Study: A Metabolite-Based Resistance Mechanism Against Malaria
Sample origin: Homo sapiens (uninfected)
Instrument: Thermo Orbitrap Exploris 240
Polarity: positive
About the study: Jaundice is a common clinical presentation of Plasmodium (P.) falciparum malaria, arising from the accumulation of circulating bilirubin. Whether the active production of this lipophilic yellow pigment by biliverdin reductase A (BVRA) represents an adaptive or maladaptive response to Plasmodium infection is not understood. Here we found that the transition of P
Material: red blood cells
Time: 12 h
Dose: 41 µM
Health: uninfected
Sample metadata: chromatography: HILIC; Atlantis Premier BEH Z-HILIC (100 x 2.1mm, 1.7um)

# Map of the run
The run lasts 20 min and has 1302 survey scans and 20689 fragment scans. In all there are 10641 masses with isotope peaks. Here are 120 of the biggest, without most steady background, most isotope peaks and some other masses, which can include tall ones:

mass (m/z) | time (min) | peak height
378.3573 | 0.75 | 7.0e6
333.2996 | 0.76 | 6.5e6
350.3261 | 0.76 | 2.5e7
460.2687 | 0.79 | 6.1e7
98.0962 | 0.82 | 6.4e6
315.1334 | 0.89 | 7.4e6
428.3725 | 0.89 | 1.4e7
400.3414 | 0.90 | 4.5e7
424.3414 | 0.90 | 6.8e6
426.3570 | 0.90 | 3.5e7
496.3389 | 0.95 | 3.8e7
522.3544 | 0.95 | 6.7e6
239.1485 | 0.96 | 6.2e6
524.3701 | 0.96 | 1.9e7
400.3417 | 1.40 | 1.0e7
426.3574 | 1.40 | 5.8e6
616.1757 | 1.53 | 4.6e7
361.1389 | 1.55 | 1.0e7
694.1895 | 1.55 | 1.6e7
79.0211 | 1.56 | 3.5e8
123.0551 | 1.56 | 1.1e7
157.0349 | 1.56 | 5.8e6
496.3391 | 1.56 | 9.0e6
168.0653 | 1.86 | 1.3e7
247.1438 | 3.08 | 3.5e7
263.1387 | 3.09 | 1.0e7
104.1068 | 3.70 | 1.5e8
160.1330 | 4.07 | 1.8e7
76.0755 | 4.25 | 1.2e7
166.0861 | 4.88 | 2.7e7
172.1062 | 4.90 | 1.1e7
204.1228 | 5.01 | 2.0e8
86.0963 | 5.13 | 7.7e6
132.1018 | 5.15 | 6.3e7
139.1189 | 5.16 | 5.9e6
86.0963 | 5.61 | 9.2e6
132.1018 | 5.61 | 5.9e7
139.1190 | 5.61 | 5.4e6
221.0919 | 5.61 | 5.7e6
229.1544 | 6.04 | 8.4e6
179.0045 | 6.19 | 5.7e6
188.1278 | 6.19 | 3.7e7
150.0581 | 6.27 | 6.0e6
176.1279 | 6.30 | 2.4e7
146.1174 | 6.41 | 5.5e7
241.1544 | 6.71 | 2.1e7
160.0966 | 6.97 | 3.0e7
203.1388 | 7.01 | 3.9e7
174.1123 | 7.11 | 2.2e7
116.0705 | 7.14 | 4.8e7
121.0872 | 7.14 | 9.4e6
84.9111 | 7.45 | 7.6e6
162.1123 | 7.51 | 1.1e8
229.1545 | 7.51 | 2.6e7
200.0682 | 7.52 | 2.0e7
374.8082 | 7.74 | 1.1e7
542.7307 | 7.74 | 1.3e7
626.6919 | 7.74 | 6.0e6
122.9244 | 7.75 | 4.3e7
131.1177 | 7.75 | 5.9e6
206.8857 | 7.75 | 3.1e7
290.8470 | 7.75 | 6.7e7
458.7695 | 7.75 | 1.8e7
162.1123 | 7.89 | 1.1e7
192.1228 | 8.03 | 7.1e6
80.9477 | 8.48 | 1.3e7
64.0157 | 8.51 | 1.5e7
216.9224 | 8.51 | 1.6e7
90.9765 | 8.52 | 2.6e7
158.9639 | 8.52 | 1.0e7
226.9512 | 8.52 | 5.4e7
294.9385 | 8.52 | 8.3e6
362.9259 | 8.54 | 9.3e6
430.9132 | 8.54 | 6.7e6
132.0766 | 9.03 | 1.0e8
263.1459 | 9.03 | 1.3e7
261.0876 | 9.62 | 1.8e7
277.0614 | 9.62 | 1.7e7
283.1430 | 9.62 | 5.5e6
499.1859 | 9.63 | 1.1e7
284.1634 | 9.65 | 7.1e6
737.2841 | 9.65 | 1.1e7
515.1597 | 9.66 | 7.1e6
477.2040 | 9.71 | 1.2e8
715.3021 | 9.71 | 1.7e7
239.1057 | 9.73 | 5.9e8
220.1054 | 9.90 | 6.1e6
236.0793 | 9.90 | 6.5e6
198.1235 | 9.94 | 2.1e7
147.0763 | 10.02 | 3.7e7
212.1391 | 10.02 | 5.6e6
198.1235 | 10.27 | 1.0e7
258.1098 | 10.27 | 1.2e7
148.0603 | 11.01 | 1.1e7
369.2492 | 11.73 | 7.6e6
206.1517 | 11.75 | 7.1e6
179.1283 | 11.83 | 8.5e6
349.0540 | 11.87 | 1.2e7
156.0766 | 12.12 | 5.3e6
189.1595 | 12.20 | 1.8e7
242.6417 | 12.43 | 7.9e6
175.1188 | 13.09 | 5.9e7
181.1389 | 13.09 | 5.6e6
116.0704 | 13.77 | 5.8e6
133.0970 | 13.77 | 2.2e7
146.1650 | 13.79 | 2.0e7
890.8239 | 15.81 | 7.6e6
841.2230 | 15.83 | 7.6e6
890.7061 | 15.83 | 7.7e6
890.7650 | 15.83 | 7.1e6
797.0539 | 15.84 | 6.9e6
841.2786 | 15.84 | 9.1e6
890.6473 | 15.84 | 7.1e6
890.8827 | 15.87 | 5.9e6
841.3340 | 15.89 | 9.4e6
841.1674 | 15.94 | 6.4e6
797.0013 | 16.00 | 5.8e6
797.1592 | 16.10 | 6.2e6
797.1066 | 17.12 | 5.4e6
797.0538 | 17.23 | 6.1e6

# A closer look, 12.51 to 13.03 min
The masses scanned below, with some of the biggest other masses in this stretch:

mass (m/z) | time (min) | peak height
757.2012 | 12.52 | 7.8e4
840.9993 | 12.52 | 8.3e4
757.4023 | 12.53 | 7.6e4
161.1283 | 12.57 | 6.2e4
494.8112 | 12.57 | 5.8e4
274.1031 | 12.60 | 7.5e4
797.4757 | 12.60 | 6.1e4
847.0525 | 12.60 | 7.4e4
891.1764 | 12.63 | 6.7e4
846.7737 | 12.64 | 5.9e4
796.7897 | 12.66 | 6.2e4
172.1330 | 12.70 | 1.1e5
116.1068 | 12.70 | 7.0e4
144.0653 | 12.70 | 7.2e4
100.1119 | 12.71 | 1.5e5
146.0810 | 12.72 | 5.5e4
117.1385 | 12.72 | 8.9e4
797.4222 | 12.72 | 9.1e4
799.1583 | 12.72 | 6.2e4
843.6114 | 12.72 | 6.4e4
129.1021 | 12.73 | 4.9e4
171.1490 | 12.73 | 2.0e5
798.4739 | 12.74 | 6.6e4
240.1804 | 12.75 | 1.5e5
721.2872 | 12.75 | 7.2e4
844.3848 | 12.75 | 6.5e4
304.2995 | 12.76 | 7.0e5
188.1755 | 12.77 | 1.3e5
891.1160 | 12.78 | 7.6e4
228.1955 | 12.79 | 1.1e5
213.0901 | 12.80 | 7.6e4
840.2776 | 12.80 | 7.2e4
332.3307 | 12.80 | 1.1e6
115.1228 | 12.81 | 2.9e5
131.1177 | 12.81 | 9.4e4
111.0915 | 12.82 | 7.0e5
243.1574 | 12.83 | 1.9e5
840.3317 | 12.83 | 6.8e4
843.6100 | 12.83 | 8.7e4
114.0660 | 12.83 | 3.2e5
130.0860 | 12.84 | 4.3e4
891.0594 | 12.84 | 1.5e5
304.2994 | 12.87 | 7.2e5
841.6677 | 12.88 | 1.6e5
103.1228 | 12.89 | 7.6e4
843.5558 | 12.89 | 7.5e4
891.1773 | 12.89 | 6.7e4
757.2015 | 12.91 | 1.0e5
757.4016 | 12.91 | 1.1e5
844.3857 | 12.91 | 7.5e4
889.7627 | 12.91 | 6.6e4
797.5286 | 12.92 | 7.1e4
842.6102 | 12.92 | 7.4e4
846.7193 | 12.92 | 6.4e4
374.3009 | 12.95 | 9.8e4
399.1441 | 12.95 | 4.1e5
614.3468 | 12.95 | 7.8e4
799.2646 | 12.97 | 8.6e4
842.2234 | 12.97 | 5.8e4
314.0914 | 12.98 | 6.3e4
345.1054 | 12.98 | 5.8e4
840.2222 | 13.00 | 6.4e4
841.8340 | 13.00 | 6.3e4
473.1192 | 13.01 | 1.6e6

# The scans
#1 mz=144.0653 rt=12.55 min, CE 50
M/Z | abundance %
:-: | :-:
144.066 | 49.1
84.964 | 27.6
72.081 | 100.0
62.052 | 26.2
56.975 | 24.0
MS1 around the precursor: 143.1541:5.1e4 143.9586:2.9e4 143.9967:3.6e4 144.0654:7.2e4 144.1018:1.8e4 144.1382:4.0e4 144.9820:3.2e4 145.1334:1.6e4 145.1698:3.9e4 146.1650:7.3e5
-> Likely formula C6H9NO3 ([M+H]+, ion C6H10NO3+). Estimated probability 0.83. The spectrum may be mixed.
Candidates for C6H9NO3 [M+H]+, with the chance of each:
  Trimethadione, CN1C(=O)OC(C)(C)C1=O (41%)
  other (59%)
Annotated peaks:
  144.066 = C6H10NO3+ (precursor)
  72.081 = C4H10N+ (loss of C2O3)

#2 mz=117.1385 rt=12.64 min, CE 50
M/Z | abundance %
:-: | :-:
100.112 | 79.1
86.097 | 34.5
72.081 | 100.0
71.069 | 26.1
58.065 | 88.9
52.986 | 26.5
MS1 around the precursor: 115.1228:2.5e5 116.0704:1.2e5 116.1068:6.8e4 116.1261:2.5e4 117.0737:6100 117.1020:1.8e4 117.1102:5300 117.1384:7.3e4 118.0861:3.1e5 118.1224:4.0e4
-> Likely formula C6H16N2 ([M+H]+, ion C6H17N2+). Estimated probability 0.72. Class: Organonitrogen compounds.
Annotated peaks:
  100.112 = C6H14N+ (loss of NH3)
  86.097 = C5H12N+ (loss of CH5N)
  72.081 = C4H10N+ (loss of C2H7N)
  58.065 = C3H8N+ (loss of C3H9N)

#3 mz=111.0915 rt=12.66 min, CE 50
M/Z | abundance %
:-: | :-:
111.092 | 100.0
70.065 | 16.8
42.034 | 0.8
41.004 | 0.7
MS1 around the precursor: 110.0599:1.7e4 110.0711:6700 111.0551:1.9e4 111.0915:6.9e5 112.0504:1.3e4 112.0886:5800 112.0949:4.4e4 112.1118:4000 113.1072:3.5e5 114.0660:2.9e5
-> Ion formula C6H11N2+; adduct and structure open. Estimated probability 0.99.
Annotated peaks:
  111.092 = C6H11N2+ (precursor)
  70.065 = C4H8N+ (loss of C2H3N)
  42.034 = C2H4N+ (loss of C4H7N)

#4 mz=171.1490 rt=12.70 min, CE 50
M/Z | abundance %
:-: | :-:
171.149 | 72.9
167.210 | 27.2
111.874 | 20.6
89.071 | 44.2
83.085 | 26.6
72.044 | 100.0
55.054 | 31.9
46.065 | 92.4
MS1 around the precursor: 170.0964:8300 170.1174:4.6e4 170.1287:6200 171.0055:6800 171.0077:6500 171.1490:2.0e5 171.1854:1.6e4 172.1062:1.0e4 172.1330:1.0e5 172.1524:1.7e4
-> [M+H]+ of C9H18N2O: 3-Cyclohexyl-1,1-dimethylurea, CN(C)C(=O)NC1CCCCC1. Estimated probability 0.91. Class: Organic carbonic acids and derivatives.
Candidates for C9H18N2O [M+H]+, with the chance of each:
  3-Cyclohexyl-1,1-dimethylurea, CN(C)C(=O)NC1CCCCC1 (91%)
  other (9%)
Annotated peaks:
  171.149 = C9H19N2O+ (precursor)
  89.071 = C3H9N2O+ (loss of C6H10)
  83.085 = C6H11+ from *C1CCCCC1
  72.044 = C3H6NO+ (loss of C6H13N)
  55.054 = C4H7+ (loss of C5H12N2O)
  46.065 = C2H8N+ (loss of C7H11NO)

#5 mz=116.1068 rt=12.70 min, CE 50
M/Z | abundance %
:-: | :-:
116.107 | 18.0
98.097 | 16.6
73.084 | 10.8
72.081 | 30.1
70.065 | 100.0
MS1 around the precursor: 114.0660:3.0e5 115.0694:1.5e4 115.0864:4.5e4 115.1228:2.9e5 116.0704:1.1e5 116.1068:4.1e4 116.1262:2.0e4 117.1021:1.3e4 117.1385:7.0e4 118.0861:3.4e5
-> Ion formula C6H14NO+; adduct and structure open. Estimated probability 1.00.
Annotated peaks:
  116.107 = C6H14NO+ (precursor)
  98.097 = C6H12N+ (loss of H2O)
  72.081 = C4H10N+ (loss of C2H4O)
  70.065 = C4H8N+ (loss of C2H6O)

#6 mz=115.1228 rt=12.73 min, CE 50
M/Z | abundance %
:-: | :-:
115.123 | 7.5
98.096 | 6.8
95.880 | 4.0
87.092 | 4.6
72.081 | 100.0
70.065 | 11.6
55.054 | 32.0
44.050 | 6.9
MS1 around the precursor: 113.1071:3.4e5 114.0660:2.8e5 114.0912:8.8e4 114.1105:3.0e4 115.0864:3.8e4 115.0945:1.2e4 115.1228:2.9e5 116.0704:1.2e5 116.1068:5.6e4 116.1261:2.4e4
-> Likely formula C6H14N2 ([M+H]+, ion C6H15N2+). Estimated probability 0.74.
Candidates for C6H14N2 [M+H]+, with the chance of each:
  2,4,5-trimethylimidazolidine, CC1NC(C)C(C)N1 (5%)
  2-methyl-1,3-diazepane, CC1NCCCCN1 (4%)
  N'-ethenylbutane-1,4-diamine, C=CNCCCCN (4%)
  2-(aziridin-1-yl)-2-methylpropan-1-amine, CC(C)(CN)N1CC1 (3%)
  other (84%)
Annotated peaks:
  115.123 = C6H15N2+ (precursor)
  98.096 = C6H12N+ (loss of NH3)
  87.092 = C4H11N2+ (loss of C2H4)
  72.081 = C4H10N+ (loss of C2H5N)
  70.065 = C4H8N+ (loss of C2H7N)
  55.054 = C4H7+ (loss of C2H8N2)
  44.050 = C2H6N+ (loss of C4H9N)

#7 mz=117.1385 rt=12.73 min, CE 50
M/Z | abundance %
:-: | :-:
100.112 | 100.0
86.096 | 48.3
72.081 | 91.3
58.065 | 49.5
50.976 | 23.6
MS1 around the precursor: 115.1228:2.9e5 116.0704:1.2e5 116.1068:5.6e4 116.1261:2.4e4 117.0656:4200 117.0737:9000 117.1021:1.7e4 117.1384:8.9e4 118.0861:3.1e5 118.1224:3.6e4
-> Likely formula C6H16N2 ([M+H]+, ion C6H17N2+). Estimated probability 0.73. Class: Organonitrogen compounds.
Annotated peaks:
  100.112 = C6H14N+ (loss of NH3)
  86.096 = C5H12N+ (loss of CH5N)
  72.081 = C4H10N+ (loss of C2H7N)
  58.065 = C3H8N+ (loss of C3H9N)

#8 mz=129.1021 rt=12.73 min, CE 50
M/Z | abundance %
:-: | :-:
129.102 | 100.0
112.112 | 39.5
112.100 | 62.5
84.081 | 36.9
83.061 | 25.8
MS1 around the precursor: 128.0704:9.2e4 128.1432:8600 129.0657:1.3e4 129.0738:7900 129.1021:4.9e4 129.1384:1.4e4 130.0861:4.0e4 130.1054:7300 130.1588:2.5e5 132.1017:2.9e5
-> Ion formula C6H13N2O+; adduct and structure open. Estimated probability 1.00.
Candidates for C6H12N2O [M+H]+, with the chance of each:
  1-oxido-4-aza-1-azoniabicyclo[2.2.2]octane, [O-][N+]12CCN(CC1)CC2 (22%)
  6-hydroxy-1,6-diazabicyclo[3.2.1]octane, ON1CN2CCCC1C2 (4%)
  other (74%)
Annotated peaks:
  129.102 = C6H13N2O+ (precursor)
  84.081 = C5H10N+ (loss of CH3NO)
  83.061 = C4H7N2+ (loss of C2H6O)

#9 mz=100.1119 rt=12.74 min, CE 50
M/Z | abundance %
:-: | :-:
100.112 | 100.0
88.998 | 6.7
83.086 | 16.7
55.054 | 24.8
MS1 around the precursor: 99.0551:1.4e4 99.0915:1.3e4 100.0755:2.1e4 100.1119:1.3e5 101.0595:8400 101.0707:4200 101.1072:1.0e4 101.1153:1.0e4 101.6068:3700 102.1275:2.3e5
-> Ion formula C6H14N+; adduct and structure open. Estimated probability 1.00.
Annotated peaks:
  100.112 = C6H14N+ (precursor)
  83.086 = C6H11+ (loss of NH3)
  55.054 = C4H7+ (loss of C2H7N)

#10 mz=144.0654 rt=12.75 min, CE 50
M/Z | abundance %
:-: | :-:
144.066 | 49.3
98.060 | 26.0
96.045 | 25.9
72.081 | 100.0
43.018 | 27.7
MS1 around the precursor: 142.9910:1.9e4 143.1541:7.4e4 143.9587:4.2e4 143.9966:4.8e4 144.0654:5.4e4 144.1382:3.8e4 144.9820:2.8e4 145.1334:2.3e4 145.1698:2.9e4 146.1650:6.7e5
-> Ion formula C6H10NO3+; adduct and structure open. Estimated probability 0.99.
Annotated peaks:
  144.066 = C6H10NO3+ (precursor)
  98.060 = C5H8NO+ (loss of CH2O2)
  96.045 = C5H6NO+ (loss of CH4O2)
  72.081 = C4H10N+ (loss of C2O3)
  43.018 = C2H3O+ (loss of C4H7NO2)

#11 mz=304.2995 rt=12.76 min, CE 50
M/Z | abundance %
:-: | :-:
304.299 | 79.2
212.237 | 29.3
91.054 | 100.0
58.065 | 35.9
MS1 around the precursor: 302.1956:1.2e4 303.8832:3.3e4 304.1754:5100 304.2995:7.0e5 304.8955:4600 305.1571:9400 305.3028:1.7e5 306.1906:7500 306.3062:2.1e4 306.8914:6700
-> Benzododecinium, CCCCCCCCCCCC[N+](C)(C)Cc1ccccc1 or a close isomer (C21H38N, [M]+). Estimated probability 0.97. Class: Benzene and substituted derivatives.
Annotated peaks:
  304.299 = C21H38N+ (precursor)
  212.237 = C14H30N+ (loss of C7H8)
  91.054 = C7H7+
  58.065 = C3H8N+

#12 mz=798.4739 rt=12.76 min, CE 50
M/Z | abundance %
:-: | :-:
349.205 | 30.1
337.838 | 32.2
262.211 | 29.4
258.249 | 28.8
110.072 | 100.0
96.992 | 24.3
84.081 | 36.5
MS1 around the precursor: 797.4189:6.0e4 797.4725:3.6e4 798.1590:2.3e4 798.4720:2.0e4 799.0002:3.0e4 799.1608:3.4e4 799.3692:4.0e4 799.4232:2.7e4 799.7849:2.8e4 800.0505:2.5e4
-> Fragments with one fitting formula: 110.072 C5H8N3+, 84.081 C5H10N+. Often a marker: 110.072 (histidine immonium), 84.081 (lysine or pipecolate immonium); isomers are possible. No confident formula. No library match. The spectrum may be mixed.

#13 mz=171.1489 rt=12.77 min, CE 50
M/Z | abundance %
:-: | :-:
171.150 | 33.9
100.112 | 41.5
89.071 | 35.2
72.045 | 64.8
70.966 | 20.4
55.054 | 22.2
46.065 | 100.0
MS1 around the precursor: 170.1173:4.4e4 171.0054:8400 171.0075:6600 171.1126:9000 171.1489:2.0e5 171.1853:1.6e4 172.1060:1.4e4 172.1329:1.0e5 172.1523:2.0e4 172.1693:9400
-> Likely formula C9H18N2O ([M+H]+, ion C9H19N2O+). Estimated probability 0.97. Class: Organic carbonic acids and derivatives.
Candidates for C9H18N2O [M+H]+, with the chance of each:
  3-Cyclohexyl-1,1-dimethylurea, CN(C)C(=O)NC1CCCCC1 (30%)
  other (70%)
Annotated peaks:
  171.150 = C9H19N2O+ (precursor)
  100.112 = C6H14N+ (loss of C3H5NO)
  89.071 = C3H9N2O+ (loss of C6H10)
  72.045 = C3H6NO+ (loss of C6H13N)
  55.054 = C4H7+ (loss of C5H12N2O)
  46.065 = C2H8N+ (loss of C7H11NO)

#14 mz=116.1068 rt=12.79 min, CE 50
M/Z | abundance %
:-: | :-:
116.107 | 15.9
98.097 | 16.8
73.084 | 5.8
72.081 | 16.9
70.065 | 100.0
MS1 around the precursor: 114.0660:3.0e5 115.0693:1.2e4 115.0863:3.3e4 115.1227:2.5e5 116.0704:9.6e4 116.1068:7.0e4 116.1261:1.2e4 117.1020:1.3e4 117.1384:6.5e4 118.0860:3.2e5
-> Ion formula C6H14NO+; adduct and structure open. Estimated probability 1.00.
Annotated peaks:
  116.107 = C6H14NO+ (precursor)
  98.097 = C6H12N+ (loss of H2O)
  72.081 = C4H10N+ (loss of C2H4O)
  70.065 = C4H8N+ (loss of C2H6O)

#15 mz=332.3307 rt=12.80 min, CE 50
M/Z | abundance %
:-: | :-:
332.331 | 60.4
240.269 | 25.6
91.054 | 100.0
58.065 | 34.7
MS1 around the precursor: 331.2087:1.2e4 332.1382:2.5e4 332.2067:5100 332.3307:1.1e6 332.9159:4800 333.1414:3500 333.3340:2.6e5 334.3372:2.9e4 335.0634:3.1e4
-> Benzyl-dimethyl-tetradecylammonium, CCCCCCCCCCCCCC[N+](C)(C)Cc1ccccc1 or a close isomer (C23H42N, [M]+). Estimated probability 0.97. Class: Benzene and substituted derivatives.
Annotated peaks:
  332.331 = C23H42N+ (precursor)
  240.269 = C16H34N+ (loss of C7H8)
  91.054 = C7H7+
  58.065 = C3H8N+

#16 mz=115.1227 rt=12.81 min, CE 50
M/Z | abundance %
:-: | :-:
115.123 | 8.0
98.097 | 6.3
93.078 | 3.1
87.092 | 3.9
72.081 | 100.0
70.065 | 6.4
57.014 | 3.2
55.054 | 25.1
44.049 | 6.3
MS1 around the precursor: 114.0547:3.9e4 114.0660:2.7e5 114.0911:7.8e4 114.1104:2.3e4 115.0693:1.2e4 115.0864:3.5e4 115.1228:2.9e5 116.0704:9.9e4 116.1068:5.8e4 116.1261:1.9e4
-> Likely formula C6H14N2 ([M+H]+, ion C6H15N2+). Estimated probability 0.74.
Candidates for C6H14N2 [M+H]+, with the chance of each:
  2,4,5-trimethylimidazolidine, CC1NC(C)C(C)N1 (5%)
  2-methyl-1,3-diazepane, CC1NCCCCN1 (4%)
  N'-ethenylbutane-1,4-diamine, C=CNCCCCN (4%)
  2-(aziridin-1-yl)-2-methylpropan-1-amine, CC(C)(CN)N1CC1 (3%)
  other (84%)
Annotated peaks:
  115.123 = C6H15N2+ (precursor)
  98.097 = C6H12N+ (loss of NH3)
  72.081 = C4H10N+ (loss of C2H5N)
  70.065 = C4H8N+ (loss of C2H7N)
  55.054 = C4H7+ (loss of C2H8N2)
  44.049 = C2H6N+ (loss of C4H9N)

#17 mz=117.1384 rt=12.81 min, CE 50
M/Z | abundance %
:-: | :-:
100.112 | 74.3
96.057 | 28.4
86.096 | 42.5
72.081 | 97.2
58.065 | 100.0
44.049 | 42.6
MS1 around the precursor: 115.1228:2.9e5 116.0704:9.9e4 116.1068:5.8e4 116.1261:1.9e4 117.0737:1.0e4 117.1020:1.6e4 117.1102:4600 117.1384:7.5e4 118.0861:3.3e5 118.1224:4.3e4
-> Likely formula C6H16N2 ([M+H]+, ion C6H17N2+). Estimated probability 0.72. Class: Organonitrogen compounds.
Annotated peaks:
  100.112 = C6H14N+ (loss of NH3)
  86.096 = C5H12N+ (loss of CH5N)
  72.081 = C4H10N+ (loss of C2H7N)
  58.065 = C3H8N+ (loss of C3H9N)
  44.049 = C2H6N+ (loss of C4H11N)

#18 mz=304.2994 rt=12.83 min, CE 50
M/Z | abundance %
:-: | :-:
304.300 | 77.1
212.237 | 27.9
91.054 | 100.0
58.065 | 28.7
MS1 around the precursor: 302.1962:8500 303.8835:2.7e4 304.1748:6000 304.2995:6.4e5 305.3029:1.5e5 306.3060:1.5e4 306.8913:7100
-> Benzododecinium, CCCCCCCCCCCC[N+](C)(C)Cc1ccccc1 or a close isomer (C21H38N, [M]+). Estimated probability 0.97. Class: Benzene and substituted derivatives.
Annotated peaks:
  304.300 = C21H38N+ (precursor)
  212.237 = C14H30N+ (loss of C7H8)
  91.054 = C7H7+
  58.065 = C3H8N+

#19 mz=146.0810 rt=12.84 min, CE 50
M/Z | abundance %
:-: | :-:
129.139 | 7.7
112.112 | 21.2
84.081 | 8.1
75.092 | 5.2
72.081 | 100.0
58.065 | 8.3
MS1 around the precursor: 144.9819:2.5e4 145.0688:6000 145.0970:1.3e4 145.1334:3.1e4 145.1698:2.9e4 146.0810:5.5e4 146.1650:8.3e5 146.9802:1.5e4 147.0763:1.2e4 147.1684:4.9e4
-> Likely formula C6H11NO3 ([M+H]+, ion C6H12NO3+). Estimated probability 0.97. Class: Carboxylic acids and derivatives.
Annotated peaks:
  84.081 = C5H10N+ (loss of CH2O3)
  72.081 = C4H10N+ (loss of C2H2O3)
  58.065 = C3H8N+ (loss of C3H4O3)

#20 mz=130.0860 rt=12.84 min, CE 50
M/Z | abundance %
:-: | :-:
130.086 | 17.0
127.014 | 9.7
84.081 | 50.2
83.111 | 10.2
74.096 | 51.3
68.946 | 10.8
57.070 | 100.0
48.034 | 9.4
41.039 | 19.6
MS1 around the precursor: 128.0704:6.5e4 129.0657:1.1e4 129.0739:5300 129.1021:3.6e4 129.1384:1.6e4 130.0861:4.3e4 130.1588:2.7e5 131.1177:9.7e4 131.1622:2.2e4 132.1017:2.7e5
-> Likely formula C6H11NO2 ([M+H]+, ion C6H12NO2+). Estimated probability 0.95.
Candidates for C6H11NO2 [M+H]+, with the chance of each:
  Pipecolic acid, O=C(O)C1CCCCN1 (21%)
  2-imino-4-methylpentanoic acid, CC(C)CC(=N)C(=O)O (3%)
  other (76%)
Annotated peaks:
  130.086 = C6H12NO2+ (precursor)
  84.081 = C5H10N+ (loss of CH2O2)
  74.096 = C4H12N+ (loss of C2O2)
  57.070 = C4H9+ (loss of C2H3NO2)
  41.039 = C3H5+ (loss of C3H7NO2)

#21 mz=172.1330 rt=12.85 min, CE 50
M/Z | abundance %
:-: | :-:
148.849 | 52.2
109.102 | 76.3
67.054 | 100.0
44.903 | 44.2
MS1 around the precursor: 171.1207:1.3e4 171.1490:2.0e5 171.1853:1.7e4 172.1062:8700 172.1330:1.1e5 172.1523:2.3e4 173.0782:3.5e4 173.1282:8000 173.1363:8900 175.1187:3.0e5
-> Ion formula C9H18NO2+; adduct and structure open. Estimated probability 0.99.
Annotated peaks:
  109.102 = C8H13+ (loss of CH5NO2)
  67.054 = C5H7+ (loss of C4H11NO2)

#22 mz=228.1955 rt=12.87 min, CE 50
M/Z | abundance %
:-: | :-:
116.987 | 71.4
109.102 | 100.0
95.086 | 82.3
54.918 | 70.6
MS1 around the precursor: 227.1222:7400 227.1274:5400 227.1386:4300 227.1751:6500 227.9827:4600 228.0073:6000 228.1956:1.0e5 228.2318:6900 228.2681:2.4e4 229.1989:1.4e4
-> Ion formula C13H26NO2+; adduct and structure open. Estimated probability 0.97.
Annotated peaks:
  109.102 = C8H13+ (loss of C5H13NO2)
  95.086 = C7H11+ (loss of C6H15NO2)

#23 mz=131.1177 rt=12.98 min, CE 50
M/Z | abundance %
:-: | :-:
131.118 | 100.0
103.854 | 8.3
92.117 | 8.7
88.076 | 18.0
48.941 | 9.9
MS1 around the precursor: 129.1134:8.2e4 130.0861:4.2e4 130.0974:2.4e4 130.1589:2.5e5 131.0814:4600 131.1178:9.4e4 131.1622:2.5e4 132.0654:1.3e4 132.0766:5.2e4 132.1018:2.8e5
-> Likely formula C6H14N2O ([M+H]+, ion C6H15N2O+).

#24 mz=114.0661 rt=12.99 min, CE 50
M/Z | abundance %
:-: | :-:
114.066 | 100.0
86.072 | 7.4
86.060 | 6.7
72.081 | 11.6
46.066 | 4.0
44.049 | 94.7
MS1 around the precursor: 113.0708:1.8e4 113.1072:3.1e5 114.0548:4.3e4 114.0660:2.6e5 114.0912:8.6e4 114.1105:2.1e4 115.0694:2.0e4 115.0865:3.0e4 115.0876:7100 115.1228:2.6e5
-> Likely Creatinine, CN1CC(=O)NC1=N (C4H7N3O, [M+H]+). Estimated probability 0.87. Class: Carboxylic acids and derivatives.
Candidates for C4H7N3O [M+H]+, with the chance of each:
  Creatinine, CN1CC(=O)NC1=N (87%)
  other (13%)
Annotated peaks:
  114.066 = C4H8N3O+ (precursor)
  86.072 = C3H8N3+ (loss of CO)
  44.049 = C2H6N+ (loss of C2H2N2O)

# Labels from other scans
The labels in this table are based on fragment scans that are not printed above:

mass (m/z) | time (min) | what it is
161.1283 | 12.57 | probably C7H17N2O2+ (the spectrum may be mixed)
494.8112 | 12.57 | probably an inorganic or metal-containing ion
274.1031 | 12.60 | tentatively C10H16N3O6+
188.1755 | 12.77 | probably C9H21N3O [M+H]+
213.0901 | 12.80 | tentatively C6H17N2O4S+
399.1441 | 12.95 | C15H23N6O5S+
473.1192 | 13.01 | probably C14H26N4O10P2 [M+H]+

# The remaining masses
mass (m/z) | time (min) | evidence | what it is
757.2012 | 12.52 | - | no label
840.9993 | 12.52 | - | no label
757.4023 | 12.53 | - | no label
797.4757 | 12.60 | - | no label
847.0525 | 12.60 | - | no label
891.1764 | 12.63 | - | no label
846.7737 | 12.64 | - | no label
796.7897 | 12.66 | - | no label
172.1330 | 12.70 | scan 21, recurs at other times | C9H18NO2+ (perhaps background, or a peak's tail)
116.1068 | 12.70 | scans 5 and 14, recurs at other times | C6H14NO+ (perhaps background, or a peak's tail)
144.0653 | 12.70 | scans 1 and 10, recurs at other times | probably C6H9NO3 [M+H]+ (the spectrum may be mixed) (perhaps background, or a peak's tail)
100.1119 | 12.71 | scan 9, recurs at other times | C6H14N+ (perhaps background, or a peak's tail)
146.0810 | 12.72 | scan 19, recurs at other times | probably C6H11NO3 [M+H]+ (perhaps background, or a peak's tail)
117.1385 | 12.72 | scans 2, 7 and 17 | probably C6H16N2 [M+H]+
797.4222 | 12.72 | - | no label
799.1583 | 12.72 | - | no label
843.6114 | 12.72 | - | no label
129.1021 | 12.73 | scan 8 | C6H13N2O+
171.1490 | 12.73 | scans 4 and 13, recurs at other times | 3-Cyclohexyl-1,1-dimethylurea, C9H18N2O [M+H]+ (perhaps background, or a peak's tail)
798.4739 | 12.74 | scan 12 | no label
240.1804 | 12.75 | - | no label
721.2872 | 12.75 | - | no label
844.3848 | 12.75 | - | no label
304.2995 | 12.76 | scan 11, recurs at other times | Benzododecinium or an isomer, C21H38N [M]+, usually a lab contaminant (perhaps background, or a peak's tail)
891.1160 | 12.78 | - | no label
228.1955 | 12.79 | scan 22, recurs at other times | C13H26NO2+ (perhaps background, or a peak's tail)
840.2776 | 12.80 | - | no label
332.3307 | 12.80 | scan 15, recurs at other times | Benzyl-dimethyl-tetradecylammonium or an isomer, C23H42N [M]+, usually a lab contaminant (perhaps background, or a peak's tail)
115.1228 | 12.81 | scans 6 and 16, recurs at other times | probably C6H14N2 [M+H]+ (perhaps background, or a peak's tail)
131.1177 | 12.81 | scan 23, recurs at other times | probably C6H14N2O [M+H]+ (perhaps background, or a peak's tail)
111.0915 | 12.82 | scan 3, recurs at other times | C6H11N2+ (perhaps background, or a peak's tail)
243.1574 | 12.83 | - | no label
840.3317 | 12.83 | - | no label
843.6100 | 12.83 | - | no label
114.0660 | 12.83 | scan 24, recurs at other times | likely Creatinine, C4H7N3O [M+H]+ (perhaps background, or a peak's tail)
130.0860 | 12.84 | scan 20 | probably C6H11NO2 [M+H]+
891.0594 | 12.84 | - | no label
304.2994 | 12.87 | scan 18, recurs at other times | Benzododecinium or an isomer, C21H38N [M]+, usually a lab contaminant (perhaps background, or a peak's tail)
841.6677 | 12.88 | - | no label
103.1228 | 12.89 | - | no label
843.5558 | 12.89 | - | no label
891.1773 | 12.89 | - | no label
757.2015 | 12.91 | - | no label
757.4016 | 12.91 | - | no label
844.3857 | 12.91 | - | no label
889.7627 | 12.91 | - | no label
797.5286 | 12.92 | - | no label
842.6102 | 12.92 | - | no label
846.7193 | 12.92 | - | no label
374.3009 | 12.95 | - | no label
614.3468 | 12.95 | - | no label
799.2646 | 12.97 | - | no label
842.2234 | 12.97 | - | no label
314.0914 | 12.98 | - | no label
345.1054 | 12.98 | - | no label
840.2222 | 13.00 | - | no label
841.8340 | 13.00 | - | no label